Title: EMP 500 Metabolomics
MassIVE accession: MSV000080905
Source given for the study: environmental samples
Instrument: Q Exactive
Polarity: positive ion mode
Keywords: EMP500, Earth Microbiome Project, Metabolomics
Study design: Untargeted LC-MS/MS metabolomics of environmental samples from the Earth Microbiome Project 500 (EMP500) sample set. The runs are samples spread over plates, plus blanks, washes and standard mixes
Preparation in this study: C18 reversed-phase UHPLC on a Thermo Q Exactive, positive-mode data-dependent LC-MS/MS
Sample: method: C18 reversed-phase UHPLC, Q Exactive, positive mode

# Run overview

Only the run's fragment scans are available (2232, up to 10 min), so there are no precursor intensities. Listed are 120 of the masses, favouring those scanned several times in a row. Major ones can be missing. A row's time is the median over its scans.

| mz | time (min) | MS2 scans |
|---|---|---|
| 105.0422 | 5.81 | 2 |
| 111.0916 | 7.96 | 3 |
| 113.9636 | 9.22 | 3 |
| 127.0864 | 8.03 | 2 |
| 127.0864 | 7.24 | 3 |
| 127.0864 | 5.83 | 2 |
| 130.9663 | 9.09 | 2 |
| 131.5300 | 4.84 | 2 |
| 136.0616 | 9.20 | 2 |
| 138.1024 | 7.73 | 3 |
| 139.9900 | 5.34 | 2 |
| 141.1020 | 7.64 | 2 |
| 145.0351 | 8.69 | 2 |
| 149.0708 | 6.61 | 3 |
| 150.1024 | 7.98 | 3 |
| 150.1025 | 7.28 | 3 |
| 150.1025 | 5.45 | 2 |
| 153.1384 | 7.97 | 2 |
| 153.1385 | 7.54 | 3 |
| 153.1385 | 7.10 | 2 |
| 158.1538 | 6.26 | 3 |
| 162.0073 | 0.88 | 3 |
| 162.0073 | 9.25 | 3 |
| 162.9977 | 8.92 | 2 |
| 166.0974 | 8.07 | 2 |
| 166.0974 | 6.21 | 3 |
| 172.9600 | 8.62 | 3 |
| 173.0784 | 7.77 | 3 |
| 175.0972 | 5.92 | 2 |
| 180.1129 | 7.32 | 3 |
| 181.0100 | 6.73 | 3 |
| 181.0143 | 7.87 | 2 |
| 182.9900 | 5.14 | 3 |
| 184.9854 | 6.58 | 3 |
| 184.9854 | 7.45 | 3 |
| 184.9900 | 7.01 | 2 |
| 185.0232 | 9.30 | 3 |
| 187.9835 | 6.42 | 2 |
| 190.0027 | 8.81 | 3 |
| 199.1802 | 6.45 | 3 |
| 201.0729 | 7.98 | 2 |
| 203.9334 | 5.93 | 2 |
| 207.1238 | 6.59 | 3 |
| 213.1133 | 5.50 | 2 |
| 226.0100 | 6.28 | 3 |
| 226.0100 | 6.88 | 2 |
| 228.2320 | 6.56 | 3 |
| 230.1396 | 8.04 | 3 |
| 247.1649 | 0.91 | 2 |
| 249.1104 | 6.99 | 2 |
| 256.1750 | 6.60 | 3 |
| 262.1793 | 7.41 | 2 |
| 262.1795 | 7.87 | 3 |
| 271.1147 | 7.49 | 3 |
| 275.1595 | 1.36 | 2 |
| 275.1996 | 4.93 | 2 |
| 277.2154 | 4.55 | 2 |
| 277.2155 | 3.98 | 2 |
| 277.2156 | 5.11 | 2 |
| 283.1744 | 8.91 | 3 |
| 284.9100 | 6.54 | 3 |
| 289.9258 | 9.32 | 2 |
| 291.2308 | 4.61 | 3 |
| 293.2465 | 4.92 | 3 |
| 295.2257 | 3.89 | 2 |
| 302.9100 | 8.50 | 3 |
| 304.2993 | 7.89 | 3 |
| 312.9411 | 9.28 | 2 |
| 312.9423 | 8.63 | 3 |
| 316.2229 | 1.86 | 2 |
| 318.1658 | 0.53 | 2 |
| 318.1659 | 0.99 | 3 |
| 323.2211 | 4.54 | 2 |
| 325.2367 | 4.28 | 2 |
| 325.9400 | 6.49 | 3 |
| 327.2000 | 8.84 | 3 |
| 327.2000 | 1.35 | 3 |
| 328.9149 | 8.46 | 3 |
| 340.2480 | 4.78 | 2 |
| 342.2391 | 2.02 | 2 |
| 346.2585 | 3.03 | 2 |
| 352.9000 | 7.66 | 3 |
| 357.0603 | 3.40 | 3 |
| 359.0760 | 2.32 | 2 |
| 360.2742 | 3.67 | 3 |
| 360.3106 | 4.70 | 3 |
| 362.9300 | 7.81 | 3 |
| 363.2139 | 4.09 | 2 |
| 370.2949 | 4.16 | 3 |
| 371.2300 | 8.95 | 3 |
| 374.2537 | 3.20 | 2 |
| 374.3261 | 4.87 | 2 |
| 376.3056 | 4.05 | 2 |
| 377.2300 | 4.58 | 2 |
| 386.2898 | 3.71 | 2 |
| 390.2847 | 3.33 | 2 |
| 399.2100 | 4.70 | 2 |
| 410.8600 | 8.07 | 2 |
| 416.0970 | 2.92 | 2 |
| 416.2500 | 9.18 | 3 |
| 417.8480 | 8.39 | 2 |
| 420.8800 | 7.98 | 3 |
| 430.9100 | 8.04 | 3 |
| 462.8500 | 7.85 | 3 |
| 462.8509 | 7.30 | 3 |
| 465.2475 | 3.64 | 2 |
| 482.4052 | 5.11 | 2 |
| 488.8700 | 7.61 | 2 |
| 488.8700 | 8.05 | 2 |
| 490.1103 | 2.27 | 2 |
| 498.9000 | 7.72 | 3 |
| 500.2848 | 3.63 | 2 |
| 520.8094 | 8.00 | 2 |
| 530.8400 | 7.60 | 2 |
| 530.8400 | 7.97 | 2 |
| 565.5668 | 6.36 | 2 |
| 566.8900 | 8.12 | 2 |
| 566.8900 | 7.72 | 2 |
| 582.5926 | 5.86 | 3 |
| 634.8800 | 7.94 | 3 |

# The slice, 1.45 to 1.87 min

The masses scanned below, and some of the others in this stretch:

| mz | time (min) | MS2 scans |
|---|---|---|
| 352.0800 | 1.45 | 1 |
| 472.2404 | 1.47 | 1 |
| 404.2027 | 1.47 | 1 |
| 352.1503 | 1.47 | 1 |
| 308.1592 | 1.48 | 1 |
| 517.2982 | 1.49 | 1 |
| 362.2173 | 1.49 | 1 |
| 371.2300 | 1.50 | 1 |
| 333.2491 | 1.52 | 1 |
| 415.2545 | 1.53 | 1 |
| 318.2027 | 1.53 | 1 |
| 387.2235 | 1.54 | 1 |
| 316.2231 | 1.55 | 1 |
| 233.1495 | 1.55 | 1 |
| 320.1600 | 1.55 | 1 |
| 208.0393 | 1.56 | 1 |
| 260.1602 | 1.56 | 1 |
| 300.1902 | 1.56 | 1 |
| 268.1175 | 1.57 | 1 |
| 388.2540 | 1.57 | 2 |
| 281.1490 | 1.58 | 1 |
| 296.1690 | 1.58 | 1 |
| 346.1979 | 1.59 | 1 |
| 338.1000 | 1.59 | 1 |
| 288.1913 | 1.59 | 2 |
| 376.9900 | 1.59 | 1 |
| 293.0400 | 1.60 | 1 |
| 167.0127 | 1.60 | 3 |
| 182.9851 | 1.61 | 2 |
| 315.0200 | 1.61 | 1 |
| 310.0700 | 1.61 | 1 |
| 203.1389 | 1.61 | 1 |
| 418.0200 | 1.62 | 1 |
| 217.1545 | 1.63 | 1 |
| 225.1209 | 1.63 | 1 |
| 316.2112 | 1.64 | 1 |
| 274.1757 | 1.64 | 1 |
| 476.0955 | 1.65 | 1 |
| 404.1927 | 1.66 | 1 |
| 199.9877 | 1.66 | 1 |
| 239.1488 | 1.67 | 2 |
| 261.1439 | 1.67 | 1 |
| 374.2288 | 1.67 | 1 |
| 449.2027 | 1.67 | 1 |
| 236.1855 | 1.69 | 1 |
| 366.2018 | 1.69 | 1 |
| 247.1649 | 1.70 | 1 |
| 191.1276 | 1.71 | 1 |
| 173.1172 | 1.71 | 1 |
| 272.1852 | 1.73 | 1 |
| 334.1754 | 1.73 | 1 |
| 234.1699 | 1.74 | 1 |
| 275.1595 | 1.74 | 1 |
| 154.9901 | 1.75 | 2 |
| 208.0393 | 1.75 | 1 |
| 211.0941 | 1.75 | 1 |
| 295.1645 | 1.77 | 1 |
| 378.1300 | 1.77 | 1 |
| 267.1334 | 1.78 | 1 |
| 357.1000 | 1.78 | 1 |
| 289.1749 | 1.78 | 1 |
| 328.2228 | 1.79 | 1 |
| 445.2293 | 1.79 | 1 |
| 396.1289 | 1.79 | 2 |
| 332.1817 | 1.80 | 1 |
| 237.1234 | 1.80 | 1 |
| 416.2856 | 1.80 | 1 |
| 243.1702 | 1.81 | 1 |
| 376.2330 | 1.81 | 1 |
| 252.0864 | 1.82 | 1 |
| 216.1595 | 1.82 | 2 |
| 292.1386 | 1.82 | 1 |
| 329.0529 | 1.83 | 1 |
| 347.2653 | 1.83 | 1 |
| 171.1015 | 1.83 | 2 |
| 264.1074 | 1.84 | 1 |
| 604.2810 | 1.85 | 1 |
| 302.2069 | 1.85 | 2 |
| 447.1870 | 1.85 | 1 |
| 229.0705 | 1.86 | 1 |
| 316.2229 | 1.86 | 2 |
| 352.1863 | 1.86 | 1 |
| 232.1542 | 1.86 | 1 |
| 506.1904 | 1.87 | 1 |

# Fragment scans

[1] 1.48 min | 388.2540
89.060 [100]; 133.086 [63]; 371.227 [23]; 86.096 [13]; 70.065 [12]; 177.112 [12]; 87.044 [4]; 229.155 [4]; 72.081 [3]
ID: Likely Octaethylene glycol, OCCOCCOCCOCCOCCOCCOCCOCCO (C16H34O9, [M+NH4]+). (p = 0.89).
Chance of each structure for C16H34O9 [M+NH4]+:
- Octaethylene glycol, OCCOCCOCCOCCOCCOCCOCCOCCO 89%
- none of these 11%
Peaks:
- 87.044 C4H7O2+
- 89.060 C4H9O2+
- 133.086 C6H13O3+
- 177.112 C8H17O4+
- 371.227 C16H35O9+ (NH3 lost)

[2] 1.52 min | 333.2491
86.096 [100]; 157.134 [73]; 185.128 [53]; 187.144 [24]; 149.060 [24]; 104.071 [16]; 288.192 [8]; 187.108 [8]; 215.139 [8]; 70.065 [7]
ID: Fragments with one fitting formula: 104.071 C4H10NO2+, 86.096 C5H12N+, 70.065 C4H8N+. Often a marker: 86.096 (leucine or isoleucine immonium); isomers are possible. Ranked ion formulas (unconfirmed): C15H33N4O4+ 0.11. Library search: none.

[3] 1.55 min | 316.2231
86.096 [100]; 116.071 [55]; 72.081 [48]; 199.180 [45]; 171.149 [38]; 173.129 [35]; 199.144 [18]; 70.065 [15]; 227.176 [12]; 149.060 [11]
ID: C15H30N3O4+; most likely C15H29N3O4 as [M+H]+. No structure assigned. (p = 0.95).
Peaks:
- 70.065 C4H8N+
- 72.081 C4H10N+
- 86.096 C5H12N+
- 116.071 C5H10NO2+
- 149.060 C9H9O2+
- 171.149 C9H19N2O+ (C6H11NO3 lost)
- 173.129 C8H17N2O2+ (C7H13NO2 lost)
- 199.144 C10H19N2O2+ (C5H11NO2 lost)
- 199.180 C11H23N2O+ (C4H7NO3 lost)
- 227.176 C12H23N2O2+ (C3H7NO2 lost)

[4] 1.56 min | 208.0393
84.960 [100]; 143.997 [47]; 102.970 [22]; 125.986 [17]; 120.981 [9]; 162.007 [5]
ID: Likely calcium adduct ion: CaC7H10N3O2+. (p = 0.80)

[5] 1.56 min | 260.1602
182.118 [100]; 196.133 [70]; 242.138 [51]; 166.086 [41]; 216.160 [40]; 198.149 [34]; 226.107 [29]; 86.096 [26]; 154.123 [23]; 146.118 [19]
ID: Ion formula C11H22N3O4+; adduct and structure open. A better scan would help confirm this.

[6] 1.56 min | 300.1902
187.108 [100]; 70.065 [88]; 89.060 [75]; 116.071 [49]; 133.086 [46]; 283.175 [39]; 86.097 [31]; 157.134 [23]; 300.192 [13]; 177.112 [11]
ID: [M+H]+ of C14H25N3O4; a weak lead is Leu-Ala-Pro, CC(C)CC(N)C(=O)NC(C)C(=O)N1CCCC1C(=O)O or something close to it. (p = 0.51).
Chance of each structure for C14H25N3O4 [M+H]+:
- Leu-Ala-Pro, CC(C)CC(N)C(=O)NC(C)C(=O)N1CCCC1C(=O)O 8%
- Ile-Ala-Pro, CCC(C)C(N)C(=O)NC(C)C(=O)N1CCCC1C(=O)O 5%
- none of these 87%
Peaks:
- 70.065 C4H8N+
- 86.097 C5H12N+
- 116.071 C5H10NO2+ (C9H16N2O2 lost)
- 157.134 C8H17N2O+ (C6H9NO3 lost)
- 187.108 C8H15N2O3+ (C6H11NO lost)
- 300.192 C14H26N3O4+ (precursor)

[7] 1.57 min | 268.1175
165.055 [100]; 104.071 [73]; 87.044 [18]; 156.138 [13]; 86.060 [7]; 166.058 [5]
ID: C13H18NO5+; most likely C13H17NO5 as [M+H]+. No structure assigned. (p = 0.85). Class: Carboxylic acids and derivatives.
Peaks:
- 86.060 C4H8NO+ (C9H10O4 lost)
- 87.044 C4H7O2+ (C9H11NO3 lost)
- 104.071 C4H10NO2+ (C9H8O3 lost)
- 165.055 C9H9O3+ (C4H9NO2 lost)

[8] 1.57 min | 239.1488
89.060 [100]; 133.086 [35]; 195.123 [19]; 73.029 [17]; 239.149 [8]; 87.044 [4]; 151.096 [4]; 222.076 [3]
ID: Likely pentaethylene glycol, OCCOCCOCCOCCOCCO (C10H22O6, [M+H]+). (p = 0.88). Class: Organooxygen compounds.
Chance of each structure for C10H22O6 [M+H]+:
- pentaethylene glycol, OCCOCCOCCOCCOCCO 88%
- none of these 12%
Peaks:
- 73.029 C3H5O2+
- 87.044 C4H7O2+
- 89.060 C4H9O2+ (C6H14O4 lost)
- 133.086 C6H13O3+ (C4H10O3 lost)
- 151.096 C6H15O4+ (C4H8O2 lost)
- 195.123 C8H19O5+ (C2H4O lost)
- 239.149 C10H23O6+ (precursor)

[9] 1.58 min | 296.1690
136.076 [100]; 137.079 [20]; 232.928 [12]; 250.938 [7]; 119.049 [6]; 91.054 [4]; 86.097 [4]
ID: Ranked ion formulas (unconfirmed): C12H26NO7+ 0.20. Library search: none.

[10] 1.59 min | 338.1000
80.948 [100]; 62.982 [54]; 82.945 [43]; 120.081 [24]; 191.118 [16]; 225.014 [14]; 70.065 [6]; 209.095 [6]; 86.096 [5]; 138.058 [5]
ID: Fragments with one fitting formula: 120.081 C8H10N+, 70.065 C4H8N+. Often a marker: 120.081 (phenylalanine immonium); isomers are possible. Formula: undetermined. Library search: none.

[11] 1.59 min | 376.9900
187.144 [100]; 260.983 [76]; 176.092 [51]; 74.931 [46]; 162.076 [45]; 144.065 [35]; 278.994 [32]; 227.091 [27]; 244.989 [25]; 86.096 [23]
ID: Fragments with one fitting formula: 144.065 C6H10NO3+, 86.096 C5H12N+. Often a marker: 86.096 (leucine or isoleucine immonium); isomers are possible. Formula: undetermined. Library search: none.

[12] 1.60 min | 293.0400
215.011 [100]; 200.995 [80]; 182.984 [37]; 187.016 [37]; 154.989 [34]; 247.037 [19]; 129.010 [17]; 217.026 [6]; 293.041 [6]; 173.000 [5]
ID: Ranked ion formulas (unconfirmed): C10H14O8P+ 0.47. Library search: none.

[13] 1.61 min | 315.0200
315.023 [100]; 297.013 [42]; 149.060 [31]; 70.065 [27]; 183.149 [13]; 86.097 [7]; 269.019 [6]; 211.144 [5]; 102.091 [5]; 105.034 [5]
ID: Fragments with one fitting formula: 86.097 C5H12N+, 70.065 C4H8N+. Often a marker: 86.097 (leucine or isoleucine immonium), 70.065 (proline immonium); isomers are possible. Formula: undetermined. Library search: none.

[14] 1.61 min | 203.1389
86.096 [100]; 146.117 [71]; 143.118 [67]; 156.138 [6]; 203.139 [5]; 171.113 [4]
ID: [M+H]+ of C9H18N2O3; a weak lead is methyl (2S)-2-[(2-aminoacetyl)amino]-4-methylpentanoate, COC(=O)C(CC(C)C)NC(=O)CN or something close to it. (p = 0.66). Class: Carboxylic acids and derivatives.
Peaks:
- 86.096 C5H12N+ (C4H7NO3 lost)
- 143.118 C7H15N2O+ (C2H4O2 lost)
- 146.117 C7H16NO2+ (C2H3NO lost)
- 171.113 C8H15N2O2+ (CH4O lost)
- 203.139 C9H19N2O3+ (precursor)

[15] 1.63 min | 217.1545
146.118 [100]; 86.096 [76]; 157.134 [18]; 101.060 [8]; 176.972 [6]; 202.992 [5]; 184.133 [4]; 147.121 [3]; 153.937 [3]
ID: C10H21N2O3+; most likely C10H20N2O3 as [M+H]+. No structure assigned. (p = 0.97). Class: Carboxylic acids and derivatives.
Peaks:
- 86.096 C5H12N+ (C5H9NO3 lost)
- 101.060 C5H9O2+ (C5H12N2O lost)
- 146.118 C7H16NO2+ (C3H5NO lost)
- 157.134 C8H17N2O+ (C2H4O2 lost)

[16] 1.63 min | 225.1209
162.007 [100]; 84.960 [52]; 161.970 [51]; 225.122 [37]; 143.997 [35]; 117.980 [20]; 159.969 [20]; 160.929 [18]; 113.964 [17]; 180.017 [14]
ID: Elutes with scan 14, and the two masses fit one molecule, C9H18N2O3, as [M+H]+ there and [M+Na]+ here. The ion is then C9H18N2NaO3+.

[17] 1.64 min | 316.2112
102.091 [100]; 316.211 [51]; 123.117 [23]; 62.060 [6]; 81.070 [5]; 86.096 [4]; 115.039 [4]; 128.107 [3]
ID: C16H30NO5+; most likely C16H29NO5 as [M+H]+. No structure assigned. (p = 0.90). Class: Fatty Acyls.
Chance of each structure for C16H29NO5 [M+H]+:
- COC(=O)CCC(=O)OCCN1C(C)(C)CC(O)CC1(C)C 11%
- CC1(C)CC(OC(=O)CCCC(=O)O)CC(C)(C)N1CCO (in silico) 3%
- COC(=O)CCC(=O)OC1CC(C)(C)N(CCO)C(C)(C)C1 (in silico) 3%
- none of these 83%
Peaks:
- 62.060 C2H8NO+
- 81.070 C6H9+
- 86.096 C5H12N+
- 102.091 C5H12NO+
- 123.117 C9H15+ (C7H15NO5 lost)
- 316.211 C16H30NO5+ (precursor)

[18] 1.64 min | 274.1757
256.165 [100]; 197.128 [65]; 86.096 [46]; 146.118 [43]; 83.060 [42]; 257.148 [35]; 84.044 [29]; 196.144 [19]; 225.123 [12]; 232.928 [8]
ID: C12H24N3O4+; most likely C12H23N3O4 as [M+H]+. No structure assigned. (p = 1.00). Class: Carboxylic acids and derivatives.
Chance of each structure for C12H23N3O4 [M+H]+:
- COC(=O)C(CC(C)C)NC(=O)C(N)CCC(N)=O (in silico) 18%
- none of these 82%
Peaks:
- 83.060 C4H7N2+ (C8H17NO4 lost)
- 84.044 C4H6NO+ (C8H18N2O3 lost)
- 86.096 C5H12N+ (C7H12N2O4 lost)
- 146.118 C7H16NO2+ (C5H8N2O2 lost)
- 196.144 C10H18N3O+ (C2H6O3 lost)
- 197.128 C10H17N2O2+ (C2H7NO2 lost)
- 225.123 C11H17N2O3+
- 256.165 C12H22N3O3+ (H2O lost)
- 257.148 C12H21N2O4+ (NH3 lost)

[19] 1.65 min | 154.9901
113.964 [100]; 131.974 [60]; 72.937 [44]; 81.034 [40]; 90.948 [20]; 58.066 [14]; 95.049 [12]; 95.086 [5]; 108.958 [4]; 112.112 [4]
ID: Reads as inorganic or metal-containing ion. (p = 0.80)

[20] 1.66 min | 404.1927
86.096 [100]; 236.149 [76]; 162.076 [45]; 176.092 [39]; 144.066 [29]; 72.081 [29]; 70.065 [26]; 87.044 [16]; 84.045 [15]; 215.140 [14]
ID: Fragments with one fitting formula: 144.066 C6H10NO3+, 87.044 C4H7O2+, 86.096 C5H12N+, 84.045 C4H6NO+, 72.081 C4H10N+, 70.065 C4H8N+. Often a marker: 86.096 (leucine or isoleucine immonium), 70.065 (proline immonium); isomers are possible. Formula: undetermined. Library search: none.

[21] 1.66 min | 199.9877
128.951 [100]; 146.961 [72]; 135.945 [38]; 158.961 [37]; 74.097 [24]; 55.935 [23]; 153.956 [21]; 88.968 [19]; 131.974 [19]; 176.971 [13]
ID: Reads as inorganic or metal-containing ion. (p = 0.80)

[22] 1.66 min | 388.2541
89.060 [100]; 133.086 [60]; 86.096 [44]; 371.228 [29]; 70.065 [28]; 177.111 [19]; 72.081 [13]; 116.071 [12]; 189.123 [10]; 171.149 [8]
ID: Ion formula C16H38NO9+; adduct and structure open. (p = 0.99).
Peaks:
- 89.060 C4H9O2+
- 133.086 C6H13O3+
- 177.111 C8H17O4+
- 371.228 C16H35O9+ (NH3 lost)

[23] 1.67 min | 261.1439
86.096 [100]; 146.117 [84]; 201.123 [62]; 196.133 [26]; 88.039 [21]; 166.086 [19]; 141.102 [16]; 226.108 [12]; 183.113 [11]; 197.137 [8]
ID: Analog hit: aspartylleucine | CC(C)CC(NC(=O)C(N)CC(=O)O)C(=O)O | [M+H]+ | delta +14.0157 | +CH2. 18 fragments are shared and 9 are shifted. Formula C11H20N2O5, [M+H]+. Probably one more CH2 (methylated form or homolog); the site is not known. The scaffold is a hypothesis.
Peaks:
- 86.096 C5H12N+ (C6H9NO5 lost)
- 88.039 C3H6NO2+ (C8H15NO3 lost)
- 141.102 C7H13N2O+ (C4H8O4 lost)
- 146.117 C7H16NO2+ (C4H5NO3 lost)
- 166.086 C9H12NO2+
- 183.113 C9H15N2O2+ (C2H6O3 lost)
- 201.123 C9H17N2O3+ (C2H4O2 lost)
- 226.108 C11H16NO4+ (H2O + NH3 lost)

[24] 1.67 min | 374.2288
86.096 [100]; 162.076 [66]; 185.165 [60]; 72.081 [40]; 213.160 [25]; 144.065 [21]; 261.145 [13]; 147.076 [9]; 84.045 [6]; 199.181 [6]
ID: C17H32N3O6+; most likely C17H31N3O6 as [M+H]+. No structure assigned. (p = 0.97).
Peaks:
- 72.081 C4H10N+
- 84.045 C4H6NO+
- 86.096 C5H12N+
- 144.065 C6H10NO3+
- 147.076 C5H11N2O3+
- 162.076 C6H12NO4+
- 185.165 C10H21N2O+ (C7H11NO5 lost)
- 199.181 C11H23N2O+ (C6H9NO5 lost)
- 213.160 C11H21N2O2+ (C6H11NO4 lost)
- 261.145 C11H21N2O5+ (C6H11NO lost)

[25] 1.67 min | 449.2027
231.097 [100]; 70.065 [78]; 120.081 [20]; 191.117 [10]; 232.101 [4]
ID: C21H29N4O7+; most likely C21H28N4O7 as [M+H]+. No structure assigned. (p = 1.00). Class: Polypeptides.
Chance of each structure for C21H28N4O7 [M+H]+:
- CC(N)C(=O)NC(Cc1ccccc1)C(=O)N1CCCC1C(=O)NC(CC(=O)O)C(=O)O (in silico) 12%
- CC(NC(=O)C(N)Cc1ccccc1)C(=O)N1CCCC1C(=O)NC(CC(=O)O)C(=O)O (in silico) 3%
- none of these 85%
Peaks:
- 70.065 C4H8N+
- 120.081 C8H10N+
- 191.117 C11H15N2O+
- 231.097 C9H15N2O5+

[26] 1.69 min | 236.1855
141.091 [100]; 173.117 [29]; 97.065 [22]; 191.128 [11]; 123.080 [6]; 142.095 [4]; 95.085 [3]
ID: C11H26NO4+; most likely C11H22O4 as [M+NH4]+. No structure assigned. (p = 0.86).
Peaks:
- 97.065 C6H9O+
- 123.080 C8H11O+
- 141.091 C8H13O2+
- 173.117 C9H17O3+
- 191.128 C9H19O4+ (C2H7N lost)

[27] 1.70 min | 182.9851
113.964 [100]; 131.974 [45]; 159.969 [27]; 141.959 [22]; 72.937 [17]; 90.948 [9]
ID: Reads as inorganic or metal-containing ion. (p = 0.80)

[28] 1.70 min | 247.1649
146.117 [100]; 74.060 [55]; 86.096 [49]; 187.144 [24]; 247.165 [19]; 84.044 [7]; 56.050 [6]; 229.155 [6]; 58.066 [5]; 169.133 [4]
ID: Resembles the [M+H]+ spectrum of Thr-Ile (CCC(C)C(NC(=O)C(N)C(C)O)C(=O)O, m/z 233.1496); the precursor differs by +CH2. 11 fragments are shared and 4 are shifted. Ion C11H23N2O4+, neutral C11H22N2O4. Likely change: one more CH2 (methylated form or homolog). Treat the relationship as a lead only.
Peaks:
- 56.050 C3H6N+ (C8H17NO4 lost)
- 58.066 C3H8N+ (C8H15NO4 lost)
- 74.060 C3H8NO+ (C8H15NO3 lost)
- 84.044 C4H6NO+ (C7H17NO3 lost)
- 86.096 C5H12N+ (C6H11NO4 lost)
- 146.117 C7H16NO2+ (C4H7NO2 lost)
- 169.133 C9H17N2O+ (C2H6O3 lost)
- 187.144 C9H19N2O2+ (C2H4O2 lost)
- 229.155 C11H21N2O3+ (H2O lost)
- 247.165 C11H23N2O4+ (precursor)

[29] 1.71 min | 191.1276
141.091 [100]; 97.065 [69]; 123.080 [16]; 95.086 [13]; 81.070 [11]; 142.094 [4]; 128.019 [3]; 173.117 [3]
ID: C9H19O4+; most likely C9H18O4 as [M+H]+. No structure assigned. (p = 0.95).
Chance of each structure for C9H18O4 [M+H]+:
- 2-(methoxymethyl)-4,6-dimethyloxane-3,5-diol, COCC1OC(C)C(O)C(C)C1O 4%
- methyl (6S)-6,8-dihydroxyoctanoate, COC(=O)CCCCC(O)CCO 4%
- 2-(methoxymethyl)-5,6-dimethyloxane-3,4-diol, COCC1OC(C)C(C)C(O)C1O 4%
- none of these 88%
Peaks:
- 81.070 C6H9+
- 95.086 C7H11+
- 97.065 C6H9O+
- 123.080 C8H11O+
- 141.091 C8H13O2+

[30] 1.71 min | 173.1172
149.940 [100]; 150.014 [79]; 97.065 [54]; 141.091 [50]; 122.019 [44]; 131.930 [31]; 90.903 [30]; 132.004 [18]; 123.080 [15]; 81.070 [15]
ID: C9H17O3+; most likely C9H16O3 as [M+H]+. No structure assigned. Some main peaks are unassigned, so the spectrum may be mixed.

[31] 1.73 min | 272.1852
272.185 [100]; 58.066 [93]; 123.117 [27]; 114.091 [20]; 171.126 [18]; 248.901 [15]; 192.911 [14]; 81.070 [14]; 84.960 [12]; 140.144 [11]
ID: C14H26NO4+; most likely C14H25NO4 as [M+H]+. No structure assigned. (p = 0.96).
Peaks:
- 58.066 C3H8N+
- 81.070 C6H9+ (C8H17NO4 lost)
- 114.091 C6H12NO+ (C8H14O3 lost)
- 123.117 C9H15+ (C5H11NO4 lost)
- 140.144 C9H18N+ (C5H8O4 lost)
- 272.185 C14H26NO4+ (precursor)

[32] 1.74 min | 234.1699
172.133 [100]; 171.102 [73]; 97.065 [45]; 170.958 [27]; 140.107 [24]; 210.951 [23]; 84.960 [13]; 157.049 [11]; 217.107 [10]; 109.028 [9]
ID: C11H24NO4+; most likely C11H23NO4 as [M+H]+. No structure assigned. (p = 0.72).
Chance of each structure for C11H20O4 [M+NH4]+:
- Diethyl pimelate, CCOC(=O)CCCCCC(=O)OCC 12%
- azelaic acid monoethyl ester, CCOC(=O)CCCCCCCC(=O)O 6%
- Ethyl isopentyl succinate, CCOC(=O)CCC(=O)OCCC(C)C 3%
- none of these 79%
Peaks:
- 97.065 C6H9O+
- 109.028 C6H5O2+
- 140.107 C8H14NO+
- 171.102 C9H15O3+
- 172.133 C9H18NO2+ (C2H6O2 lost)

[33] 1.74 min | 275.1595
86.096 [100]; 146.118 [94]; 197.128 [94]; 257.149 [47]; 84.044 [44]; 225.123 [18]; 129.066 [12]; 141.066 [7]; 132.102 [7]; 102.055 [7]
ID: C12H23N2O5+; most likely C12H22N2O5 as [M+H]+. No structure assigned. (p = 0.98). Class: Carboxylic acids and derivatives.
Chance of each structure for C12H22N2O5 [M+H]+:
- COC(=O)C(CC(C)C)NC(=O)C(N)CCC(=O)O (in silico) 18%
- none of these 82%
Peaks:
- 84.044 C4H6NO+ (C8H17NO4 lost)
- 86.096 C5H12N+ (C7H11NO5 lost)
- 102.055 C4H8NO2+ (C8H15NO3 lost)
- 129.066 C5H9N2O2+ (C7H14O3 lost)
- 132.102 C6H14NO2+ (C6H9NO3 lost)
- 141.066 C6H9N2O2+ (C6H14O3 lost)
- 146.118 C7H16NO2+ (C5H7NO3 lost)
- 197.128 C10H17N2O2+ (C2H6O3 lost)
- 225.123 C11H17N2O3+
- 257.149 C12H21N2O4+ (H2O lost)

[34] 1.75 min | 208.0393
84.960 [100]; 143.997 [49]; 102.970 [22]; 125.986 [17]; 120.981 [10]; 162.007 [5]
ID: Likely calcium adduct ion: CaC7H10N3O2+. (p = 0.80)

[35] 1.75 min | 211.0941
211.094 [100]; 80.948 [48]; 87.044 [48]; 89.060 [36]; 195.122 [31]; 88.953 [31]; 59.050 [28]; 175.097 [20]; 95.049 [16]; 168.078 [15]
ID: C9H16NaO4+; most likely C9H16O4 as [M+Na]+. No structure assigned. A better scan would help confirm this. (p = 0.71).
Peaks:
- 59.050 C3H7O+ (C6H9NaO3 lost)
- 87.044 C4H7O2+ (C5H9NaO2 lost)
- 89.060 C4H9O2+ (C5H7NaO2 lost)
- 95.049 C6H7O+
- 175.097 C8H15O4+ (CHNa lost)
- 211.094 C9H16NaO4+ (precursor)

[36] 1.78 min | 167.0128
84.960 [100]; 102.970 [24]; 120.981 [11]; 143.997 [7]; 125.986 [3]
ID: Reads as inorganic or metal-containing ion. (p = 0.80)

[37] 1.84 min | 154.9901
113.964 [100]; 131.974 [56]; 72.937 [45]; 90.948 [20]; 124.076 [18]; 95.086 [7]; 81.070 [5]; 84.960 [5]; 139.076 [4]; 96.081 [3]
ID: Reads as inorganic or metal-containing ion. (p = 0.80)

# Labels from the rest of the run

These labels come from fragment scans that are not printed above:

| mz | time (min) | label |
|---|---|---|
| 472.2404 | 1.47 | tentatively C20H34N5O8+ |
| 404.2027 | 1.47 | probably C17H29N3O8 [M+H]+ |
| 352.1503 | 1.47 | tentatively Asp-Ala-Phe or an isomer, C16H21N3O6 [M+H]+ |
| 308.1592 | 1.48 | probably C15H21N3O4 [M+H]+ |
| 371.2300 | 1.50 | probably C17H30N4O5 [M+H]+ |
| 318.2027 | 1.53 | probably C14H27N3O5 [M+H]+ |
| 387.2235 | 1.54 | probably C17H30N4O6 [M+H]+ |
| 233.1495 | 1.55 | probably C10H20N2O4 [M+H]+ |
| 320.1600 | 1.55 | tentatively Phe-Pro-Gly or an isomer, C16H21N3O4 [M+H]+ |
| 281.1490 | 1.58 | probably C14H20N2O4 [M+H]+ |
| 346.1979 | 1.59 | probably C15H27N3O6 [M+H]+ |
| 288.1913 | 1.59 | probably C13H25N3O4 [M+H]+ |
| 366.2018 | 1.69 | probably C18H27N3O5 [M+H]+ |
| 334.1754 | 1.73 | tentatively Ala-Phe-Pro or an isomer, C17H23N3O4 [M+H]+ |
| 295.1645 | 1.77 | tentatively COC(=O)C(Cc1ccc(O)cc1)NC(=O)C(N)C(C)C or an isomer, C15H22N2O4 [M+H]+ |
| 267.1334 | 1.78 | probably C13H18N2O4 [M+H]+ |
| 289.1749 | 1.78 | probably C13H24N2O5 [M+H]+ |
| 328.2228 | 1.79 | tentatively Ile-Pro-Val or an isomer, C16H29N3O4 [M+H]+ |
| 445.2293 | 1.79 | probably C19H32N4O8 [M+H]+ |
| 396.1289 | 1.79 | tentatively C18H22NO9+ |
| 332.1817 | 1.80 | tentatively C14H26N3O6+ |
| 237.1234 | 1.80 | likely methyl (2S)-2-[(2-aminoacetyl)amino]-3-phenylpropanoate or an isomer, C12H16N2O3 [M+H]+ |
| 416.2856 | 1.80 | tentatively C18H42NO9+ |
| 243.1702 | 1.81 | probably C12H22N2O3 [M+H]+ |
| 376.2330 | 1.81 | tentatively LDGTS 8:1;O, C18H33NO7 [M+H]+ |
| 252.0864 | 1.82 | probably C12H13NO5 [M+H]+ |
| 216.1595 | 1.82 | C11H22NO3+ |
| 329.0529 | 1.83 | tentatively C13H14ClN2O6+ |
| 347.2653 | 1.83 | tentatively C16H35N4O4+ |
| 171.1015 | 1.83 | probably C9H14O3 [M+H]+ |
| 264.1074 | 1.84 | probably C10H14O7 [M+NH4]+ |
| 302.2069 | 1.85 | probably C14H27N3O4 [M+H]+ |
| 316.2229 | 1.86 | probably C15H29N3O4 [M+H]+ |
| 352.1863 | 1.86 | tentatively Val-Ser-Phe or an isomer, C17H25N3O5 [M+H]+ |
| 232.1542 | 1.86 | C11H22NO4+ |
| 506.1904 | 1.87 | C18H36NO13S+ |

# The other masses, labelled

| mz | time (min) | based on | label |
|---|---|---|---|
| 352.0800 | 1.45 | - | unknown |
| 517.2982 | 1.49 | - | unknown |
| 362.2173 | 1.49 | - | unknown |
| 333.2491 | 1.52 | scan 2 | unknown |
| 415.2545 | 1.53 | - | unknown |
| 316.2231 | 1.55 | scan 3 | probably C15H29N3O4 [M+H]+ |
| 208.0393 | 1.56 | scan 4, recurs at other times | probably a calcium adduct ion (perhaps background, or a peak's tail) |
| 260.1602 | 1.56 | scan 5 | probably C11H22N3O4+ |
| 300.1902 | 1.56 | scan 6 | tentatively Leu-Ala-Pro or an isomer, C14H25N3O4 [M+H]+ |
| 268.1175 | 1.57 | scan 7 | probably C13H17NO5 [M+H]+ |
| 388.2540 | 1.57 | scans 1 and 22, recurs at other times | likely Octaethylene glycol, C16H34O9 [M+NH4]+, usually a lab contaminant (perhaps background, or a peak's tail) |
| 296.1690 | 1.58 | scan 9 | unknown |
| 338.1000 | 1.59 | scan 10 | unknown |
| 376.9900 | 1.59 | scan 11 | unknown |
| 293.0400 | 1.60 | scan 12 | unknown |
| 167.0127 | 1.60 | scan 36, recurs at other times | probably an inorganic or metal-containing ion (perhaps background, or a peak's tail) |
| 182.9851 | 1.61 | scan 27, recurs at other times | probably an inorganic or metal-containing ion (perhaps background, or a peak's tail) |
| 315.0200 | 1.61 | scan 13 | unknown |
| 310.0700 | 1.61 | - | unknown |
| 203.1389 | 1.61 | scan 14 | tentatively methyl (2S)-2-[(2-aminoacetyl)amino]-4-methylpentanoate or an isomer, C9H18N2O3 [M+H]+ |
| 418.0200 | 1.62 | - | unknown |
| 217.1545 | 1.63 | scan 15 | probably C10H20N2O3 [M+H]+ |
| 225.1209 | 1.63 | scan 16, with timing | probably [M+Na]+ of the molecule that gives 203.1389 (C9H18N2O3) |
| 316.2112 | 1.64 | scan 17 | probably C16H29NO5 [M+H]+ |
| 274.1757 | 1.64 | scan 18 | probably C12H23N3O4 [M+H]+ |
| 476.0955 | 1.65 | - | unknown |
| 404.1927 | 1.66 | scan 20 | unknown |
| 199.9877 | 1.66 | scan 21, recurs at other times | probably an inorganic or metal-containing ion (perhaps background, or a peak's tail) |
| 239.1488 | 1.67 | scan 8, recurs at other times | likely pentaethylene glycol, C10H22O6 [M+H]+, usually a lab contaminant (perhaps background, or a peak's tail) |
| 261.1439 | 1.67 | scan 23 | probably C11H20N2O5 [M+H]+ |
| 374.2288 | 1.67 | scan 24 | probably C17H31N3O6 [M+H]+ |
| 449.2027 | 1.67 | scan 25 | probably C21H28N4O7 [M+H]+ |
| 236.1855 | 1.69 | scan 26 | probably C11H22O4 [M+NH4]+ |
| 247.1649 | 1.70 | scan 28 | probably C11H22N2O4 [M+H]+ |
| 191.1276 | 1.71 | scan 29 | probably C9H18O4 [M+H]+ |
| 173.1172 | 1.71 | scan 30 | probably C9H16O3 [M+H]+ (the spectrum may be mixed) |
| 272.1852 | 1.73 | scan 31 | probably C14H25NO4 [M+H]+ |
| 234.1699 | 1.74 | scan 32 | probably C11H23NO4 [M+H]+ |
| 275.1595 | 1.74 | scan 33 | probably C12H22N2O5 [M+H]+ |
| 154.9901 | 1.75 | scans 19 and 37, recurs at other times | probably an inorganic or metal-containing ion (perhaps background, or a peak's tail) |
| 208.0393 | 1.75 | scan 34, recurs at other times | probably a calcium adduct ion (perhaps background, or a peak's tail) |
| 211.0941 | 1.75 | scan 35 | probably C9H16O4 [M+Na]+ |
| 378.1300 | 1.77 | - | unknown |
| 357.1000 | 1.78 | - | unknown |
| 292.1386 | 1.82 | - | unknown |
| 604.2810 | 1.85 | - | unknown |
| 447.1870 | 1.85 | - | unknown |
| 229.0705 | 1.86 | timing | probably [M+H-H2O]+ of the molecule that gives 264.1074 (C10H14O7) |

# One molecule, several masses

- At 1.61 min, 2 masses probably come from one molecule, tentatively methyl (2S)-2-[(2-aminoacetyl)amino]-4-methylpentanoate or an isomer (C9H18N2O3): 203.1389 [M+H]+ and 225.1209 [M+Na]+.
- At 1.84 min, 2 masses probably come from one molecule, C10H14O7: 264.1074 [M+NH4]+ and 229.0705 [M+H-H2O]+.